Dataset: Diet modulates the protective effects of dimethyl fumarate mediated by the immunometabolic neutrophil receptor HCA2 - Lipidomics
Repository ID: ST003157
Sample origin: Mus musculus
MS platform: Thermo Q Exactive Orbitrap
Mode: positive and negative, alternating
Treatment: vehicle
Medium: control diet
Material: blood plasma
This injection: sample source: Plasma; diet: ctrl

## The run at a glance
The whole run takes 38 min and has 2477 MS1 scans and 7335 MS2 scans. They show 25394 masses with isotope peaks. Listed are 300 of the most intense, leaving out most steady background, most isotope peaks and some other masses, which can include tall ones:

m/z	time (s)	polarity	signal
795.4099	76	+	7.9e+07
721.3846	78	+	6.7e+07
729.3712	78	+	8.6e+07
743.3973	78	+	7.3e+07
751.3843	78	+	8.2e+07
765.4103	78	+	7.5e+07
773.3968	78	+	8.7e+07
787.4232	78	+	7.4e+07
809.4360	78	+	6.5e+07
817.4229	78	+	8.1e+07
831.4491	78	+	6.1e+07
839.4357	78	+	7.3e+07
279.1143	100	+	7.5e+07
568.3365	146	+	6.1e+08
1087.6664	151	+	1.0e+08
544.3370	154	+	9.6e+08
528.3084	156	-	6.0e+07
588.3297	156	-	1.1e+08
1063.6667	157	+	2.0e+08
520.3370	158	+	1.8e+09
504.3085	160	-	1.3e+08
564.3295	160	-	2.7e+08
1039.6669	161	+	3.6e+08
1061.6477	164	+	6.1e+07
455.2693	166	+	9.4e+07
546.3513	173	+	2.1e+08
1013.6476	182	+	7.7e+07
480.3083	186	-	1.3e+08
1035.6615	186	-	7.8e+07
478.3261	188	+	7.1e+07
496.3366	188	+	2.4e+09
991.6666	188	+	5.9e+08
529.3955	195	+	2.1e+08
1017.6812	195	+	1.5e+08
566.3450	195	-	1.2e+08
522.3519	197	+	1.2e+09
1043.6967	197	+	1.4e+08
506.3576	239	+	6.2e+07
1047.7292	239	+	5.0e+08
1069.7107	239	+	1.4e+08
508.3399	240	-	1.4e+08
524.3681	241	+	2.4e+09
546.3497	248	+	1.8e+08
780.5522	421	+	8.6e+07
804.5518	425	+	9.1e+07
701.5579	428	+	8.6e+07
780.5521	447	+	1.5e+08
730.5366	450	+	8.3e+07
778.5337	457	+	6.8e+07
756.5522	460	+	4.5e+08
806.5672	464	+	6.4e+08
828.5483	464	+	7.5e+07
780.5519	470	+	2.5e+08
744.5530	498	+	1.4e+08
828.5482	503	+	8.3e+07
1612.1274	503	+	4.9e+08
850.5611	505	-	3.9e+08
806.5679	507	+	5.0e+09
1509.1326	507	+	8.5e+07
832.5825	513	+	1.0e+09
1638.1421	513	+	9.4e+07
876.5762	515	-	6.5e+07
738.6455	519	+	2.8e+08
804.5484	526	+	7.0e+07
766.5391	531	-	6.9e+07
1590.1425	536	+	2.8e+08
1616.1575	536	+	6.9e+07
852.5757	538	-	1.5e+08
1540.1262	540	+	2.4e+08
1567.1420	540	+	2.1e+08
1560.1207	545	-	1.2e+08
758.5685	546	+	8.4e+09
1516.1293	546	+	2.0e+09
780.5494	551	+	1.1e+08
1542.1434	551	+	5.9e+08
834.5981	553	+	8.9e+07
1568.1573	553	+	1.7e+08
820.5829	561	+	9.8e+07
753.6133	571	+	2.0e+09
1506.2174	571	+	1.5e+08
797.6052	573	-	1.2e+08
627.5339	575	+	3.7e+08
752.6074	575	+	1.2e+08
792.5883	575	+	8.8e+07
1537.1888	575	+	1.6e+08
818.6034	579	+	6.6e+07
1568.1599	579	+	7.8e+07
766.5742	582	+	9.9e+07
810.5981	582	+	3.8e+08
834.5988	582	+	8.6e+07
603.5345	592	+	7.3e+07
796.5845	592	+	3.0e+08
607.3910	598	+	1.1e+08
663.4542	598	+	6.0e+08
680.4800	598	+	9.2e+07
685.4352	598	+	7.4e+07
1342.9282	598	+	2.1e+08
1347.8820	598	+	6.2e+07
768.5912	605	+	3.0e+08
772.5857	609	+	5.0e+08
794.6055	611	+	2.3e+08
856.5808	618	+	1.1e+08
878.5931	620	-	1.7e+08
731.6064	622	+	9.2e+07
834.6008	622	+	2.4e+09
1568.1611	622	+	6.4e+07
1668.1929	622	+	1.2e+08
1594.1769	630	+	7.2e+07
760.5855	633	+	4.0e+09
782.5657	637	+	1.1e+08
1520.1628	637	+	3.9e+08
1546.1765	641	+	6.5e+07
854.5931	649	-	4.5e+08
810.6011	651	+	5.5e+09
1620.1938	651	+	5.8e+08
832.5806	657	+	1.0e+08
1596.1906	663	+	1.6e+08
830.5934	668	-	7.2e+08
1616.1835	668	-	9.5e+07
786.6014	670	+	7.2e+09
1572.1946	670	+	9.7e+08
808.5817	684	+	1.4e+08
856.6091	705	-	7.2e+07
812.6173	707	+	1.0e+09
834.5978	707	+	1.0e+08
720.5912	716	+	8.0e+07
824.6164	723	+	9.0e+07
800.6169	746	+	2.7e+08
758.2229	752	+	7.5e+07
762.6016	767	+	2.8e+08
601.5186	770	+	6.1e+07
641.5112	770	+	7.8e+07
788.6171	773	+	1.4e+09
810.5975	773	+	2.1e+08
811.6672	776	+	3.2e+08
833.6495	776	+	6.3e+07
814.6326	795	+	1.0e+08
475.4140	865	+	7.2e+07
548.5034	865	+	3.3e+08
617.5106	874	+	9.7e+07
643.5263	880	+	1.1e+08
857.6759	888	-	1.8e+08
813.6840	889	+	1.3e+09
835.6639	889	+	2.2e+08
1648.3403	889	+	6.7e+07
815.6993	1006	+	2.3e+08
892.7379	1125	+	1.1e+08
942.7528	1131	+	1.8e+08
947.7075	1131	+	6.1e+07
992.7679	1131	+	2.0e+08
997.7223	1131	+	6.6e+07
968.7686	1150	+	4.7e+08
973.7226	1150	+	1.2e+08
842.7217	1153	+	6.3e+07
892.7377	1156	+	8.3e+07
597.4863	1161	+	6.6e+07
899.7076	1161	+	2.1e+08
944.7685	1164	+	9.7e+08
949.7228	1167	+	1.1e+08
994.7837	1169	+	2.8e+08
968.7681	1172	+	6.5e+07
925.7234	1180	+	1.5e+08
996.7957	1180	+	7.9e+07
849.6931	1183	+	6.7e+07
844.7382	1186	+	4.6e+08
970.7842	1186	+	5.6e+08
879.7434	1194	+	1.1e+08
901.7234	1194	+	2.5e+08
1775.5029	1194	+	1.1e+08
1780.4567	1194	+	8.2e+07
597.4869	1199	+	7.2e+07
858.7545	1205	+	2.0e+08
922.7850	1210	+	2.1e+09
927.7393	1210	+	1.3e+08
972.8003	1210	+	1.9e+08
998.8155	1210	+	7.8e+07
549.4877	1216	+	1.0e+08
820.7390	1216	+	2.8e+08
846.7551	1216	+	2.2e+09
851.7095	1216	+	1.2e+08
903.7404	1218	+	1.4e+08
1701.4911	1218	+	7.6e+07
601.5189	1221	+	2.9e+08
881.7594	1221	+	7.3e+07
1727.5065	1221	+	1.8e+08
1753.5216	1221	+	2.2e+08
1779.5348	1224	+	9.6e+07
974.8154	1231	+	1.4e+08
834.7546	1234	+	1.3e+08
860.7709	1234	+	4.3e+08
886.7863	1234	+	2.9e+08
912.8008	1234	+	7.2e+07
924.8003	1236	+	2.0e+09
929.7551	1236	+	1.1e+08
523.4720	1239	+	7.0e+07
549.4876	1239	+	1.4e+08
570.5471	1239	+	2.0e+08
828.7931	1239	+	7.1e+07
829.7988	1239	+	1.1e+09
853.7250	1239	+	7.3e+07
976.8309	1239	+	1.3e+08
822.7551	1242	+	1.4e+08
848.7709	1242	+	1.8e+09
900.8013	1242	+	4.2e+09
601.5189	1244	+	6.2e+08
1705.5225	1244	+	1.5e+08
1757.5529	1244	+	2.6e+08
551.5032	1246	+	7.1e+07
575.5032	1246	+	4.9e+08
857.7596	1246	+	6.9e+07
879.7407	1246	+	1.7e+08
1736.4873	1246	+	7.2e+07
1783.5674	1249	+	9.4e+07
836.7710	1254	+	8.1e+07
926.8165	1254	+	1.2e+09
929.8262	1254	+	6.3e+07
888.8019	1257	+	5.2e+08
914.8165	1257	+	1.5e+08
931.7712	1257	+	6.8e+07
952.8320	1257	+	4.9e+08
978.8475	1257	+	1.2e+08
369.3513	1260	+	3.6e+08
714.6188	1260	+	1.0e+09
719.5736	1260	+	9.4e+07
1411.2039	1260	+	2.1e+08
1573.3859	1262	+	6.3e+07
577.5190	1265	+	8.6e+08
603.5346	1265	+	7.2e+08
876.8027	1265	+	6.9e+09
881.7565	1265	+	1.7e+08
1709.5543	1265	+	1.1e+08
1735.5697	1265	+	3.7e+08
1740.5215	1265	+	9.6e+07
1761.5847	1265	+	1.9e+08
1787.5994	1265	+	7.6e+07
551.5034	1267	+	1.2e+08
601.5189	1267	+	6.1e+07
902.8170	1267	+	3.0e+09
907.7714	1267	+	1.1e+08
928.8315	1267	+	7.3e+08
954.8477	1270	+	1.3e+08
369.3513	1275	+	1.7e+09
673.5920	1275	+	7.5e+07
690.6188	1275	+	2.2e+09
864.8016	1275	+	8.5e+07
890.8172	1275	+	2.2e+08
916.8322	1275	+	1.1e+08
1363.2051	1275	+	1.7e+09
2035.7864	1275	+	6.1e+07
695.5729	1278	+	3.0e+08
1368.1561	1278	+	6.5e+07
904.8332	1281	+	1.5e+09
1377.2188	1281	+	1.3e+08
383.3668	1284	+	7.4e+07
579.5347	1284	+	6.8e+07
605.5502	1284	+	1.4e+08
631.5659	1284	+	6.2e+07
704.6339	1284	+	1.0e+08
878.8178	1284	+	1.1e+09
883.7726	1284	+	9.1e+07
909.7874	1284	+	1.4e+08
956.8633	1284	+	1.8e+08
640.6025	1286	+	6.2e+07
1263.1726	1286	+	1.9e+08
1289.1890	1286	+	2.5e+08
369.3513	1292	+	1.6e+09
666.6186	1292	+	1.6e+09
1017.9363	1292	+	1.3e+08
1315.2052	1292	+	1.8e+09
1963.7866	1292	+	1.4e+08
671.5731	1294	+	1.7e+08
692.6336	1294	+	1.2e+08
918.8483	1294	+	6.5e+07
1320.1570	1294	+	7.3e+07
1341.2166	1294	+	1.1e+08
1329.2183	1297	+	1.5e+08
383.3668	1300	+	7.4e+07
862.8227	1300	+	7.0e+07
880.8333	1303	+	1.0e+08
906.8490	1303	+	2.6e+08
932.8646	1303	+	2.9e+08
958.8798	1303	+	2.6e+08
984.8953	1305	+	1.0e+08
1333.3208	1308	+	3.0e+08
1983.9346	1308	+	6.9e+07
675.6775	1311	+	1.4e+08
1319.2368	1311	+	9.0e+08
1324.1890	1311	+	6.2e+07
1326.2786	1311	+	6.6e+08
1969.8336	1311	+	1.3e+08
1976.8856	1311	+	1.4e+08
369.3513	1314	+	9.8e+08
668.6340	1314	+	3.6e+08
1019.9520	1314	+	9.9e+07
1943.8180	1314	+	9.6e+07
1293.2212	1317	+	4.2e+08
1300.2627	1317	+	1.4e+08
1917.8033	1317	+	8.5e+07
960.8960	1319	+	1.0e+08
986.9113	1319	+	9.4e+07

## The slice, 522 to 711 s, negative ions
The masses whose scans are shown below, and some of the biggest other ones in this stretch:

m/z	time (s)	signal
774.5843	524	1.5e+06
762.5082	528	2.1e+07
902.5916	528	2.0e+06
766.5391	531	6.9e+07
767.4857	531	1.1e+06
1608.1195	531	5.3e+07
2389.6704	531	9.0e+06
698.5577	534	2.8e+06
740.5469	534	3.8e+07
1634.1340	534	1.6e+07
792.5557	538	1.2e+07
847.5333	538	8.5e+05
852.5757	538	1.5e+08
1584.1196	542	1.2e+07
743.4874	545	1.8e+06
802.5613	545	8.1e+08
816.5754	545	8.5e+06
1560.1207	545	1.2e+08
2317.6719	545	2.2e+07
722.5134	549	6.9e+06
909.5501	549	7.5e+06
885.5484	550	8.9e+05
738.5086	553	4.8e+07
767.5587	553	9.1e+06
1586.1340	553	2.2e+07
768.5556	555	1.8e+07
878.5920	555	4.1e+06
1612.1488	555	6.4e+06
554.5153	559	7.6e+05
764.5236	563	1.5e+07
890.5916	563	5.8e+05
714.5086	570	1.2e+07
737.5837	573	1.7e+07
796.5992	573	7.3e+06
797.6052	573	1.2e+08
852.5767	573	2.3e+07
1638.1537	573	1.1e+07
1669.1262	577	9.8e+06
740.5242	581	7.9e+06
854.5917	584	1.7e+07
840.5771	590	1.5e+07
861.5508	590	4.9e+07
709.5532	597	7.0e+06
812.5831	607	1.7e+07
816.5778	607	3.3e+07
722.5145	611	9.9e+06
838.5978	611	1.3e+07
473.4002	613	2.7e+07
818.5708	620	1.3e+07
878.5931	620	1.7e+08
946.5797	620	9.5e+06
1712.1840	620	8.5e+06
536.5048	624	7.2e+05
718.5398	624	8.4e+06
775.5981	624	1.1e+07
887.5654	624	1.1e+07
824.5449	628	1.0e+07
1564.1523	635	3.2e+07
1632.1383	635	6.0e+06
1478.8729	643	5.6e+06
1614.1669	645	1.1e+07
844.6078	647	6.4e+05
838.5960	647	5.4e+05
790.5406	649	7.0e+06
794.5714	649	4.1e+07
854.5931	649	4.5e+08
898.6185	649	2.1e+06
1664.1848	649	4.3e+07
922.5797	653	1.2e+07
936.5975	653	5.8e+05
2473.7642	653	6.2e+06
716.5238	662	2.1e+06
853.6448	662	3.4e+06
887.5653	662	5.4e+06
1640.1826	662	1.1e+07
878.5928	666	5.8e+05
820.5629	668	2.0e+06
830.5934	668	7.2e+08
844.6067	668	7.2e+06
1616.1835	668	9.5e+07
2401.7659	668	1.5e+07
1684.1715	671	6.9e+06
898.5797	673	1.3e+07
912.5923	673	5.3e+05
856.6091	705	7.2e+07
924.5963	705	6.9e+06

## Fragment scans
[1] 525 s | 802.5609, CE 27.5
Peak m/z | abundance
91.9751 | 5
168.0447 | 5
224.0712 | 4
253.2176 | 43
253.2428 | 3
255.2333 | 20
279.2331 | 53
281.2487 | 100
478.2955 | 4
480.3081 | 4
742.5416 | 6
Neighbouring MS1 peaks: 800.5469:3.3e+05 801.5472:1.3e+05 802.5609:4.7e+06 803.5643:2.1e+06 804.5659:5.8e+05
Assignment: [M+HCOO]- of PC 34:2, C42H80NO8P (rule-based lipid annotation). Only the total of carbons and double bonds is known.
Assigned peaks: 253.2176 C16H29O2- | 255.2333 C16H31O2- | 279.2331 C18H31O2- | 281.2487 C18H33O2- | 742.5416 C41H77NO8P- (loss of C2H4O2)

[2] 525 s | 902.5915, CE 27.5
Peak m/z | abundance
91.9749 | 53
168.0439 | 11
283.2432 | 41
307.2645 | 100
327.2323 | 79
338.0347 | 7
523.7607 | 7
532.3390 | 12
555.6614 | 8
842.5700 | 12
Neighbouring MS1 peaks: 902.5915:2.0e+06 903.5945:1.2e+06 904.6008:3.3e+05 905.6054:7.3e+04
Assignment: The fragments point to phosphatidylcholine: PC 20:2_22:6, C50H84NO8P, [M+HCOO]-.
Assigned peaks: 168.0439 C4H11NO4P- | 283.2432 C21H31- | 307.2645 C20H35O2- | 842.5700 C49H81NO8P- (loss of C2H4O2)

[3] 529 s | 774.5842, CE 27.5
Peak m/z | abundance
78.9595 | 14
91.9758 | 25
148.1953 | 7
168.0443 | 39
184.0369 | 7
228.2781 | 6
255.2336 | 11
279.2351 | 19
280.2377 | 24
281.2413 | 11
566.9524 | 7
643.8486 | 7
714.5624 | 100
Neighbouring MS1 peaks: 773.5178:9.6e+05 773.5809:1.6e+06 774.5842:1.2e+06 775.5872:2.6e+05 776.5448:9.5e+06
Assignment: Probably SM 36:2;O2, C41H81N2O6P, as [M+HCOO]-. What was isolated is the M+1 isotope of that ion. (p = 0.89)

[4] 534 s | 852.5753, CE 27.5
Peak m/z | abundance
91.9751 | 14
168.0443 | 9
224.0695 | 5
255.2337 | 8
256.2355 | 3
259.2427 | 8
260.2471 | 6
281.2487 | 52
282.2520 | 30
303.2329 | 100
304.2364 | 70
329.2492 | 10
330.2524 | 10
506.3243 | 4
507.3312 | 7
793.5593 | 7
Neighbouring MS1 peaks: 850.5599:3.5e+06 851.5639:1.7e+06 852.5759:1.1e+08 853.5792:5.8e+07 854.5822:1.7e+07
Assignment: Likely formula C46H82NO8P ([M+HCOO]-, ion C47H83NO10P-). (p = 0.94). Class: Glycerophospholipids.
Assigned peaks: 168.0443 C4H11NO4P- | 224.0695 C7H15NO5P- | 255.2337 C16H31O2- | 259.2427 C19H31- | 281.2487 C18H33O2- | 303.2329 C20H31O2- | 329.2492 C22H33O2- | 506.3243 C25H49NO7P- | 507.3312 C29H47O7-

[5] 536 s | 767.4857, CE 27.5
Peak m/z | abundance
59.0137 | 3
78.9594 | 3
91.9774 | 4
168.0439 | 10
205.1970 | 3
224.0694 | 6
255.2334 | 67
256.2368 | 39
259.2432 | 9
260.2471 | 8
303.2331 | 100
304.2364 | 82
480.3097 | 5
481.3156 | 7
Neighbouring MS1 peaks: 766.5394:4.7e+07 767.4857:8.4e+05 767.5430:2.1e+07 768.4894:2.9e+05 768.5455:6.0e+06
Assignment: Composition C42H72O10P-; not identified further. (p = 0.97). Class: Glycerophospholipids.
Assigned peaks: 168.0439 C8H8O4-• | 255.2334 C16H31O2- | 259.2432 C19H31- | 303.2331 C20H31O2- | 481.3156 C27H45O7-

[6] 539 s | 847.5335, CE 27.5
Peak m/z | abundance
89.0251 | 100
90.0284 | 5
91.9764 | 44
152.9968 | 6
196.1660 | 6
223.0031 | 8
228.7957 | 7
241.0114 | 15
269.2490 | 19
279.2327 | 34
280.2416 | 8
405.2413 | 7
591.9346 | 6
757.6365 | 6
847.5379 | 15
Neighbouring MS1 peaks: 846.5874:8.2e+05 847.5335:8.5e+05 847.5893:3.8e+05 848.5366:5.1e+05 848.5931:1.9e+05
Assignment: Fragments are those of a phosphatidylinositol. Mass fits PI 17:0_18:2, C44H81O13P, as [M-H]-. Double-bond positions are not determined.
Assigned peaks: 89.0251 C3H5O3- | 152.9968 C3H6O5P- | 241.0114 C6H10O8P- | 269.2490 C17H33O2- | 279.2327 C18H31O2- | 405.2413 C20H38O6P- | 847.5379 precursor

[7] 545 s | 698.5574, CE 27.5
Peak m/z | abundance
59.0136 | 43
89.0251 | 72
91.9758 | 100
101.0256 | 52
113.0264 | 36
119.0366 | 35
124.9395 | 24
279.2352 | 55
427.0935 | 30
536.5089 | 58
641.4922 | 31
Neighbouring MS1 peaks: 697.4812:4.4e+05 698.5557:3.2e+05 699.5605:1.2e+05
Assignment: Likely formula C40H77NO8 ([M-H]-, ion C40H76NO8-). (p = 0.95). Class: Sphingolipids.
Assigned peaks: 59.0136 C2H3O2- | 89.0251 C3H5O3- | 101.0256 C4H5O3- | 119.0366 C4H7O4- | 279.2352 C18H31O2- | 536.5089 C34H66NO3- | 641.4922 C36H67NO8-•

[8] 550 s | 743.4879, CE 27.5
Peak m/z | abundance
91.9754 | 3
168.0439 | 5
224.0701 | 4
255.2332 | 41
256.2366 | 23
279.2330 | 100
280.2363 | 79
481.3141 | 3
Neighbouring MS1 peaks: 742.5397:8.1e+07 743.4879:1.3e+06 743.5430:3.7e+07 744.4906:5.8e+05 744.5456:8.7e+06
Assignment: Composition C40H72O10P-; not identified further. (p = 0.97). Class: Glycerophospholipids.
Assigned peaks: 255.2332 C16H31O2- | 279.2330 C18H31O2-

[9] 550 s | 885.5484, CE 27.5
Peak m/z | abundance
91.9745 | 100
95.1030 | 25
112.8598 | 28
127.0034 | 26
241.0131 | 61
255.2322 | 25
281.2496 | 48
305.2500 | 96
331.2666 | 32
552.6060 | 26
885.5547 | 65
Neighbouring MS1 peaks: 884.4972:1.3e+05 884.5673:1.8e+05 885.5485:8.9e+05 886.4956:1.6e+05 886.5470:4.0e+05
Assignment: phosphatidylinositol; PI 38:4; C47H83O13P; [M-H]-.
Assigned peaks: 127.0034 C5H3O4- | 241.0131 C6H10O8P- | 255.2322 C16H31O2- | 281.2496 C18H33O2- | 305.2500 C20H33O2- | 331.2666 C22H35O2- | 885.5547 precursor

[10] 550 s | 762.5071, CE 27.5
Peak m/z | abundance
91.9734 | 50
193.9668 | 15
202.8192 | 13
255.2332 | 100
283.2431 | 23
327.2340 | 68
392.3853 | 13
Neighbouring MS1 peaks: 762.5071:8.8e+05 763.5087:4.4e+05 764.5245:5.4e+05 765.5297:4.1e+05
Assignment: Likely formula C43H74NO8P ([M-H]-, ion C43H73NO8P-). (p = 0.95). Class: Glycerophospholipids.
Assigned peaks: 255.2332 C16H31O2- | 283.2431 C21H31-

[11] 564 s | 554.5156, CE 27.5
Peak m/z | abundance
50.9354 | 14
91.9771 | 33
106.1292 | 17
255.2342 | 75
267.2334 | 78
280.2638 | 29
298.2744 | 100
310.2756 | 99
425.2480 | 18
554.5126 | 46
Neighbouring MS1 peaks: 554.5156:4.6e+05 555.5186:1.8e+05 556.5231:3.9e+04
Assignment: Composition C34H68NO4-; not identified further. (p = 0.99). Class: Sphingolipids.
Assigned peaks: 255.2342 C16H31O2- | 267.2334 C17H31O2- | 280.2638 C18H34NO- | 298.2744 C18H36NO2- | 310.2756 C19H36NO2- | 554.5126 precursor

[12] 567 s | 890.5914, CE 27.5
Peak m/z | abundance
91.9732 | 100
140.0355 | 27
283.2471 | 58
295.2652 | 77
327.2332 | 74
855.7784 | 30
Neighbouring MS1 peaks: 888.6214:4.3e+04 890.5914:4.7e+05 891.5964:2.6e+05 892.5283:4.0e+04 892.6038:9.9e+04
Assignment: Best ion formula, uncertain: C50H85NO10P-. Much of the strong signal is not assigned to this ion.

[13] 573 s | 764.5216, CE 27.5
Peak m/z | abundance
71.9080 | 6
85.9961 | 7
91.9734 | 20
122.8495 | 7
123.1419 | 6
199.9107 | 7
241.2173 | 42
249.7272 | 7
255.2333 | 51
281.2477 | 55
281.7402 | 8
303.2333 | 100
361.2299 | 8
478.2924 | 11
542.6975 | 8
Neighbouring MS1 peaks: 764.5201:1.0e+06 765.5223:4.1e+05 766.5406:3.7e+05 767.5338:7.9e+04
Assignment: Likely formula C43H76NO8P ([M-H]-, ion C43H75NO8P-). (p = 0.86). Class: Glycerophospholipids.
Assigned peaks: 241.2173 C15H29O2- | 255.2333 C16H31O2- | 281.2477 C18H33O2- | 303.2333 C20H31O2- | 478.2924 C23H45NO7P-

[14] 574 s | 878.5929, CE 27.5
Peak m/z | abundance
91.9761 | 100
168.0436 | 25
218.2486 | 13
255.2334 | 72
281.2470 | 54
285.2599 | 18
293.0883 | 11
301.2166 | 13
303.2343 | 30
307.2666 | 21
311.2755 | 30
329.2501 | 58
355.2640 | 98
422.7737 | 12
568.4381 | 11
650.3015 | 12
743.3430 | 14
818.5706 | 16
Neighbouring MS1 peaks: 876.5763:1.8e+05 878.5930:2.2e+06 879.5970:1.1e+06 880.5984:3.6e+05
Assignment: Level 3: PC 40:6 | C48H84NO8P | [M+HCOO]-. Sum composition; the individual chains are not resolved.
Assigned peaks: 168.0436 C4H11NO4P- | 255.2334 C16H31O2- | 285.2599 C21H33- | 301.2166 C20H29O2- | 303.2343 C20H31O2- | 307.2666 C20H35O2- | 311.2755 C23H35- | 329.2501 C22H33O2- | 818.5706 C47H81NO8P- (loss of C2H4O2)

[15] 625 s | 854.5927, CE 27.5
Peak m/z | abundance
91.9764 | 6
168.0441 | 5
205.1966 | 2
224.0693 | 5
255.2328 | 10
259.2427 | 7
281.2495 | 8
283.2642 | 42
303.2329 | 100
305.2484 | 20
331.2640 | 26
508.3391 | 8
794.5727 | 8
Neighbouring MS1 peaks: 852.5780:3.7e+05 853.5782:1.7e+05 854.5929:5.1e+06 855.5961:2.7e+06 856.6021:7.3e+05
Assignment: phosphatidylcholine; PC 18:0_20:4; C46H84NO8P; [M+HCOO]-. Chain lengths come from the fragments; sn-positions and double-bond positions are open.
Assigned peaks: 168.0441 C4H11NO4P- | 224.0693 C7H15NO5P- | 255.2328 C16H31O2- | 259.2427 C19H31- | 281.2495 C18H33O2- | 283.2642 C18H35O2- | 303.2329 C20H31O2- | 305.2484 C20H33O2- | 331.2640 C22H35O2- | 508.3391 C25H51NO7P- | 794.5727 C45H81NO8P- (loss of C2H4O2)

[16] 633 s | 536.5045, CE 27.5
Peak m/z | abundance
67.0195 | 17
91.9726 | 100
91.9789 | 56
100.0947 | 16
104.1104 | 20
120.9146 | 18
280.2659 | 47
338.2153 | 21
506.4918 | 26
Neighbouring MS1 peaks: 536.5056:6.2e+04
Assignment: Best ion formula, uncertain: C34H66NO3-. Much of the strong signal is not assigned to this ion.

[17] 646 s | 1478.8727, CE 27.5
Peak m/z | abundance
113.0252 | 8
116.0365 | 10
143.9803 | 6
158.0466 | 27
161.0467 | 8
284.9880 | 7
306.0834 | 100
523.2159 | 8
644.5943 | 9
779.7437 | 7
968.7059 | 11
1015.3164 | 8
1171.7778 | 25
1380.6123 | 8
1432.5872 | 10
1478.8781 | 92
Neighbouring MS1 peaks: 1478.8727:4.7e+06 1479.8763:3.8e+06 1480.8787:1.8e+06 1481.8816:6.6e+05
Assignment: Fragments with one fitting formula: 116.0365 C4H6NO3-, 113.0252 C5H5O3-.

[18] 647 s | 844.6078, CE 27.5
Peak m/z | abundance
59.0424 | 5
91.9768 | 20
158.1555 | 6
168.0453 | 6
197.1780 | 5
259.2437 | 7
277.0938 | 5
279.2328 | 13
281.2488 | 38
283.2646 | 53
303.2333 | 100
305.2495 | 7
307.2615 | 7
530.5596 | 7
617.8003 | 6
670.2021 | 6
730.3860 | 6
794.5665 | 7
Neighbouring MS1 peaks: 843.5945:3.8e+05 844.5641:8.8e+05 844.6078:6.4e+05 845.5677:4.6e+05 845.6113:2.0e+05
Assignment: Likely formula C45H86NO8P ([M+HCOO]-, ion C46H87NO10P-). (p = 0.83) Class: Glycerophospholipids. The spectrum may be mixed.
Assigned peaks: 158.1555 C9H20NO- | 168.0453 C11H6NO- | 259.2437 C19H31- | 279.2328 C18H31O2- | 281.2488 C18H33O2- | 283.2646 C18H35O2- | 303.2333 C20H31O2- | 305.2495 C20H33O2-

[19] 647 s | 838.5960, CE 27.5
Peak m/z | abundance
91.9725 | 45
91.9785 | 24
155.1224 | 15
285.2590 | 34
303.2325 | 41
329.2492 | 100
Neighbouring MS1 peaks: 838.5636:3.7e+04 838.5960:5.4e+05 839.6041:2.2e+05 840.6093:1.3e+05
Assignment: A weak lead: PC O-38:5, C46H84NO7P, [M+HCOO]-. (p = 0.58).
Assigned peaks: 285.2590 C21H33- | 303.2325 C20H31O2- | 329.2492 C22H33O2-

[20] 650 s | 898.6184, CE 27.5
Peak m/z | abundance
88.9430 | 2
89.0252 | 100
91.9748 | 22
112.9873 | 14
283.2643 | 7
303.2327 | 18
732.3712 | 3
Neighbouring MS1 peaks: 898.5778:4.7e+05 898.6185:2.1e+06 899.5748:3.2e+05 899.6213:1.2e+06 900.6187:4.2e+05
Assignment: Best ion formula, uncertain: C49H89NO11P-. Another ion of the same compound would help confirm this. (p = 0.88).
Assigned peaks: 89.0252 C3H5O3- | 112.9873 C4HO4- | 283.2643 C18H35O2- | 303.2327 C20H31O2-

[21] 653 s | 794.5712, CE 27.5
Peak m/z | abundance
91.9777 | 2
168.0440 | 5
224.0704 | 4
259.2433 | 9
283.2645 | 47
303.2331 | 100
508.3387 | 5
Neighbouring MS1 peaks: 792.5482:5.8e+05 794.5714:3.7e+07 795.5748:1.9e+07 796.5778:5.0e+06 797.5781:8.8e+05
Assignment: Likely formula C45H82NO8P ([M-H]-, ion C45H81NO8P-). (p = 0.98). Class: Glycerophospholipids.
Assigned peaks: 168.0440 C4H11NO4P- | 224.0704 C7H15NO5P- | 259.2433 C19H31- | 283.2645 C18H35O2- | 303.2331 C20H31O2- | 508.3387 C25H51NO7P-

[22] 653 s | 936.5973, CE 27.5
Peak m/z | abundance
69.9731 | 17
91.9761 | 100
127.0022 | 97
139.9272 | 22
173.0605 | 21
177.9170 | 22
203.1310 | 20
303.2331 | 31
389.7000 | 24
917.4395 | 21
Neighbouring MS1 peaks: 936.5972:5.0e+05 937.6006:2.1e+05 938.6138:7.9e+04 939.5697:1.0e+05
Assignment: A weak lead: PS 44:6, C50H86NO10P, [M+HCOO]-.

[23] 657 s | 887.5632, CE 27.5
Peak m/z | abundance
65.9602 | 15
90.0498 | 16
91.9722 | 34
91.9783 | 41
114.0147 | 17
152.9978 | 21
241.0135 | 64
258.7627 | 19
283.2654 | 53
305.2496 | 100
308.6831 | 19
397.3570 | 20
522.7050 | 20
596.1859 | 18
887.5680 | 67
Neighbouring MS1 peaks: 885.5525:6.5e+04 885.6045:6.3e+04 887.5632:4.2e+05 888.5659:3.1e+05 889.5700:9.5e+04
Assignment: Fragments are those of a phosphatidylinositol. Mass fits PI 18:0_20:3, C47H85O13P, as [M-H]-. Chain lengths come from the fragments; sn-positions and double-bond positions are open.
Assigned peaks: 283.2654 C18H35O2- | 305.2496 C20H33O2- | 887.5680 precursor

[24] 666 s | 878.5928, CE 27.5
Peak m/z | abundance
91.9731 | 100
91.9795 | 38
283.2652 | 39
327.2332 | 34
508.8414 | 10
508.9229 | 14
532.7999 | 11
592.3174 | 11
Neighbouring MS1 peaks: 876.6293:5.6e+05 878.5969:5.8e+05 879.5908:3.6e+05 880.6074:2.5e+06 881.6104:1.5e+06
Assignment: Best ion formula, uncertain: C49H85NO10P-. Much of the strong signal is not assigned to this ion.

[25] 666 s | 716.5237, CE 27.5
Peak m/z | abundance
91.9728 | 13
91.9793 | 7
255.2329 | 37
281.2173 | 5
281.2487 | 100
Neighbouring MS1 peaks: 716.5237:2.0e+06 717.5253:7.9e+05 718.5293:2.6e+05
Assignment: Likely formula C39H76NO8P ([M-H]-, ion C39H75NO8P-). (p = 0.97). Class: Glycerophospholipids.
Assigned peaks: 255.2329 C16H31O2- | 281.2487 C18H33O2-

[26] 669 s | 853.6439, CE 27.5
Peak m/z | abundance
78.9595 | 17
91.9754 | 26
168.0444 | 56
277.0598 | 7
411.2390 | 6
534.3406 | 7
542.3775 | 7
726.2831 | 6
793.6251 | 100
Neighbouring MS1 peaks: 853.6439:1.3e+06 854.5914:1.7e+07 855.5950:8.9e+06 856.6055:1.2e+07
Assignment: Probably SM 42:4;O2, C47H89N2O6P, as [M+HCOO]-. (p = 0.87).
Assigned peaks: 78.9595 O3P- | 168.0444 C4H11NO4P- | 277.0598 C9H14N2O6P- | 793.6251 C46H86N2O6P- (loss of C2H4O2)

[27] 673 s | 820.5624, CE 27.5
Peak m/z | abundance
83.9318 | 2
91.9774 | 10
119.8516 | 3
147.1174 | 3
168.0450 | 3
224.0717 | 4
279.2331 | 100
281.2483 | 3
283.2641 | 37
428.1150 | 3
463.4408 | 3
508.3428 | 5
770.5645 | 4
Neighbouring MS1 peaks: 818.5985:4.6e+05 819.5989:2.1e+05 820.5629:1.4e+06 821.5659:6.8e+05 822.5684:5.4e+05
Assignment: A weak lead: PC 36:2, C44H84NO8P, [M+Cl]-. (p = 0.67).
Assigned peaks: 279.2331 C18H31O2- | 283.2641 C18H35O2-

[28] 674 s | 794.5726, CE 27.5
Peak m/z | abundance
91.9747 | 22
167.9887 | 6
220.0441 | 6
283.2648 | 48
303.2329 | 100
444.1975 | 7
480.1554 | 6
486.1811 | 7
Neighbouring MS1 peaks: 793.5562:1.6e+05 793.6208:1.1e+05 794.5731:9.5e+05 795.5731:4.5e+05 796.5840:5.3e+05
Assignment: Likely formula C45H82NO8P ([M-H]-, ion C45H81NO8P-). (p = 0.94). Class: Glycerophospholipids.
Assigned peaks: 283.2648 C18H35O2- | 303.2329 C20H31O2-

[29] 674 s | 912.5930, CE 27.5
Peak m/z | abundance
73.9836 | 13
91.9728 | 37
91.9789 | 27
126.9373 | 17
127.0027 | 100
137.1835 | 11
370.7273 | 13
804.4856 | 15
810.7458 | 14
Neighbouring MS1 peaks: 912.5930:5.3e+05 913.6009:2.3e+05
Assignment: Best ion formula, uncertain: C47H88NNaO12P-. Another ion of the same compound would help confirm this. (p = 0.59).
Assigned peaks: 127.0027 C3H4NaO4-

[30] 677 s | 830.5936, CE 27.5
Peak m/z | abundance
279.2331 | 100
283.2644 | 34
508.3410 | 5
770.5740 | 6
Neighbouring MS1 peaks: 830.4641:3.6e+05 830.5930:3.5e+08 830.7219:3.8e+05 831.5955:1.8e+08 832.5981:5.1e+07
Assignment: Elutes with scan 27, and together they fit one molecule, C44H84NO8P, as [M+Cl]- there and [M+HCOO]- here. [M+HCOO]- of PC 18:0_18:2, C44H84NO8P (rule-based lipid annotation).
Assigned peaks: 279.2331 C18H31O2- | 283.2644 C18H35O2- | 508.3410 C25H51NO7P- | 770.5740 C43H81NO8P- (loss of C2H4O2)

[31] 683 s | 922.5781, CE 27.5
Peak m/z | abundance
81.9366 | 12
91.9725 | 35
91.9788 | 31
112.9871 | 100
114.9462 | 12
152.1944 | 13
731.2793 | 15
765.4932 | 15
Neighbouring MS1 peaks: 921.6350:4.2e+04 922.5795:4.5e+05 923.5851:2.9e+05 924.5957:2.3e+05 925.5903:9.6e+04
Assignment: This mass peaks at the same time as that of scan 15, and the two masses fit one molecule, C46H84NO8P, as [M+HCOO]- there and [M+HCOO+HCOONa]- here. So this ion is probably C48H86NNaO12P-.
Assigned peaks: 112.9871 C2H2NaO4-

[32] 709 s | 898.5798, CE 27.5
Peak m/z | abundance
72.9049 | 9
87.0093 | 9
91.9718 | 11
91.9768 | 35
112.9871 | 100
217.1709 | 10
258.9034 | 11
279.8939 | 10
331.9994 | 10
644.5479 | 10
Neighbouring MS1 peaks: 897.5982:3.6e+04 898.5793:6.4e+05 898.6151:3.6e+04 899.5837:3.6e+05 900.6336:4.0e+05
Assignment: This mass peaks at the same time as that of scan 30, and the two masses fit one molecule, C44H84NO8P, as [M+HCOO]- there and [M+HCOO+HCOONa]- here. So this ion is probably C46H86NNaO12P-.
Assigned peaks: 87.0093 C3H3O3- | 112.9871 C2H2NaO4-

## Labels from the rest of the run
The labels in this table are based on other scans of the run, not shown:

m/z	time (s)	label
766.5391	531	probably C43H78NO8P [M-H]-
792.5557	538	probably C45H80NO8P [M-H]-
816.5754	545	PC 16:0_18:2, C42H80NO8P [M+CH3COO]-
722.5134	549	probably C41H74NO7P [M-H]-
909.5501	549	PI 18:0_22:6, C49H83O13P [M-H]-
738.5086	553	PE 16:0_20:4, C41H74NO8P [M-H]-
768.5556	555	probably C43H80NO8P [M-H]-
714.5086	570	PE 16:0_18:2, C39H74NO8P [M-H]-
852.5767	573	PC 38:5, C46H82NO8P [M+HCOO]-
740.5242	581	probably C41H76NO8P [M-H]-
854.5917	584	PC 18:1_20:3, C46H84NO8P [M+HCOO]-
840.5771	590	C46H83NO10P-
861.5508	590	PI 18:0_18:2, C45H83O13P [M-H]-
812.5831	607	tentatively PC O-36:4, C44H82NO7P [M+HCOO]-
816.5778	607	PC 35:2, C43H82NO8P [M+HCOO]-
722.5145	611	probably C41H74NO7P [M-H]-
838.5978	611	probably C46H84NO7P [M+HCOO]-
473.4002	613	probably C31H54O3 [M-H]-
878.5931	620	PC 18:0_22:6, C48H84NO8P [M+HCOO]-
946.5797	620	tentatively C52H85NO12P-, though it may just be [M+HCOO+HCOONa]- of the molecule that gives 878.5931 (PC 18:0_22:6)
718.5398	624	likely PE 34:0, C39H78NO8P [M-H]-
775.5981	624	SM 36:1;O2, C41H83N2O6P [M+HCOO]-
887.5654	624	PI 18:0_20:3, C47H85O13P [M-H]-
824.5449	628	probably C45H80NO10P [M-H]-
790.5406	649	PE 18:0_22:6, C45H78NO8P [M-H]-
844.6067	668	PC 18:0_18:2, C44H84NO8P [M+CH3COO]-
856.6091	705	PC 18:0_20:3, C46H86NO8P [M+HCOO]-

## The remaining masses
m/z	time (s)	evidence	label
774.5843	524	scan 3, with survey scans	probably an isotope peak of 773.5815
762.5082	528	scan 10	probably C43H74NO8P [M-H]-
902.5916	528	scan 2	PC 20:2_22:6, C50H84NO8P [M+HCOO]-
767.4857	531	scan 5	C42H72O10P-
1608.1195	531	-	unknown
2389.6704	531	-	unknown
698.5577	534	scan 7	probably C40H77NO8 [M-H]-
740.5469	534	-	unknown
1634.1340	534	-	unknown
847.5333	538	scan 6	PI 17:0_18:2, C44H81O13P [M-H]-
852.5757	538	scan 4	probably C46H82NO8P [M+HCOO]-
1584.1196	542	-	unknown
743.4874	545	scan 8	C40H72O10P-
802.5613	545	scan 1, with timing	probably [M+HCOO]- of the molecule that gives 816.5754 (PC 16:0_18:2)
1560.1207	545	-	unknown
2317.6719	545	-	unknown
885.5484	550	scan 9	PI 38:4, C47H83O13P [M-H]-
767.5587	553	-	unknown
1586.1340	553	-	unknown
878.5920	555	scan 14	PC 40:6, C48H84NO8P [M+HCOO]-
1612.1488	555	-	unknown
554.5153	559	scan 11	C34H68NO4-
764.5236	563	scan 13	probably C43H76NO8P [M-H]-
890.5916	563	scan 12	tentatively C50H85NO10P- (the spectrum may be mixed)
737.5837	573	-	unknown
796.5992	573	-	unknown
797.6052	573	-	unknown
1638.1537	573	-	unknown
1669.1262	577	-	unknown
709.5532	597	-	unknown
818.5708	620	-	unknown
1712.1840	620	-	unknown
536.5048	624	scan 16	tentatively C34H66NO3- (the spectrum may be mixed)
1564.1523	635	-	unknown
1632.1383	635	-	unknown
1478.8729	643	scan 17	unknown
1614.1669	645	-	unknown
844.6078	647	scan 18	probably C45H86NO8P [M+HCOO]- (the spectrum may be mixed)
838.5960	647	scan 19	tentatively PC O-38:5, C46H84NO7P [M+HCOO]-
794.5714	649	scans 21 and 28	probably C45H82NO8P [M-H]-
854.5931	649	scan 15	PC 18:0_20:4, C46H84NO8P [M+HCOO]-
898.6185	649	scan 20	tentatively C49H89NO11P-
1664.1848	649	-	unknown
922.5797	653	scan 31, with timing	probably [M+HCOO+HCOONa]- of the molecule that gives 854.5931 (PC 18:0_20:4)
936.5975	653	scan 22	tentatively PS 44:6, C50H86NO10P [M+HCOO]-
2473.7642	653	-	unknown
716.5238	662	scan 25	probably C39H76NO8P [M-H]-
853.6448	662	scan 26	likely SM 42:4;O2, C47H89N2O6P [M+HCOO]-
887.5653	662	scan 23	PI 18:0_20:3, C47H85O13P [M-H]-
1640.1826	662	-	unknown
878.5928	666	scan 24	tentatively C49H85NO10P- (the spectrum may be mixed)
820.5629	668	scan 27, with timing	probably [M+Cl]- of the molecule that gives 830.5934 (PC 18:0_18:2)
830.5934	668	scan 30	PC 18:0_18:2, C44H84NO8P [M+HCOO]-
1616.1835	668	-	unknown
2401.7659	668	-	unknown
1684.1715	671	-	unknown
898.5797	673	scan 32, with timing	probably [M+HCOO+HCOONa]- of the molecule that gives 830.5934 (PC 18:0_18:2)
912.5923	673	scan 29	tentatively C47H88NNaO12P-
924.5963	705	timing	probably [M+HCOO+HCOONa]- of the molecule that gives 856.6091 (PC 18:0_20:3)

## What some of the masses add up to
- At 545 s, 2 masses probably come from one molecule, PC 16:0_18:2 (C42H80NO8P): 816.5754 [M+CH3COO]- and 802.5613 [M+HCOO]-.
- At 649 s, 2 masses probably come from one molecule, PC 18:0_20:4 (C46H84NO8P): 854.5931 [M+HCOO]- and 922.5797 [M+HCOO+HCOONa]-.
- At 668 s, 3 masses probably come from one molecule, PC 18:0_18:2 (C44H84NO8P): 830.5934 [M+HCOO]-, 820.5629 [M+Cl]- and 898.5797 [M+HCOO+HCOONa]-.
- At 705 s, 2 masses probably come from one molecule, PC 18:0_20:3 (C46H86NO8P): 856.6091 [M+HCOO]- and 924.5963 [M+HCOO+HCOONa]-.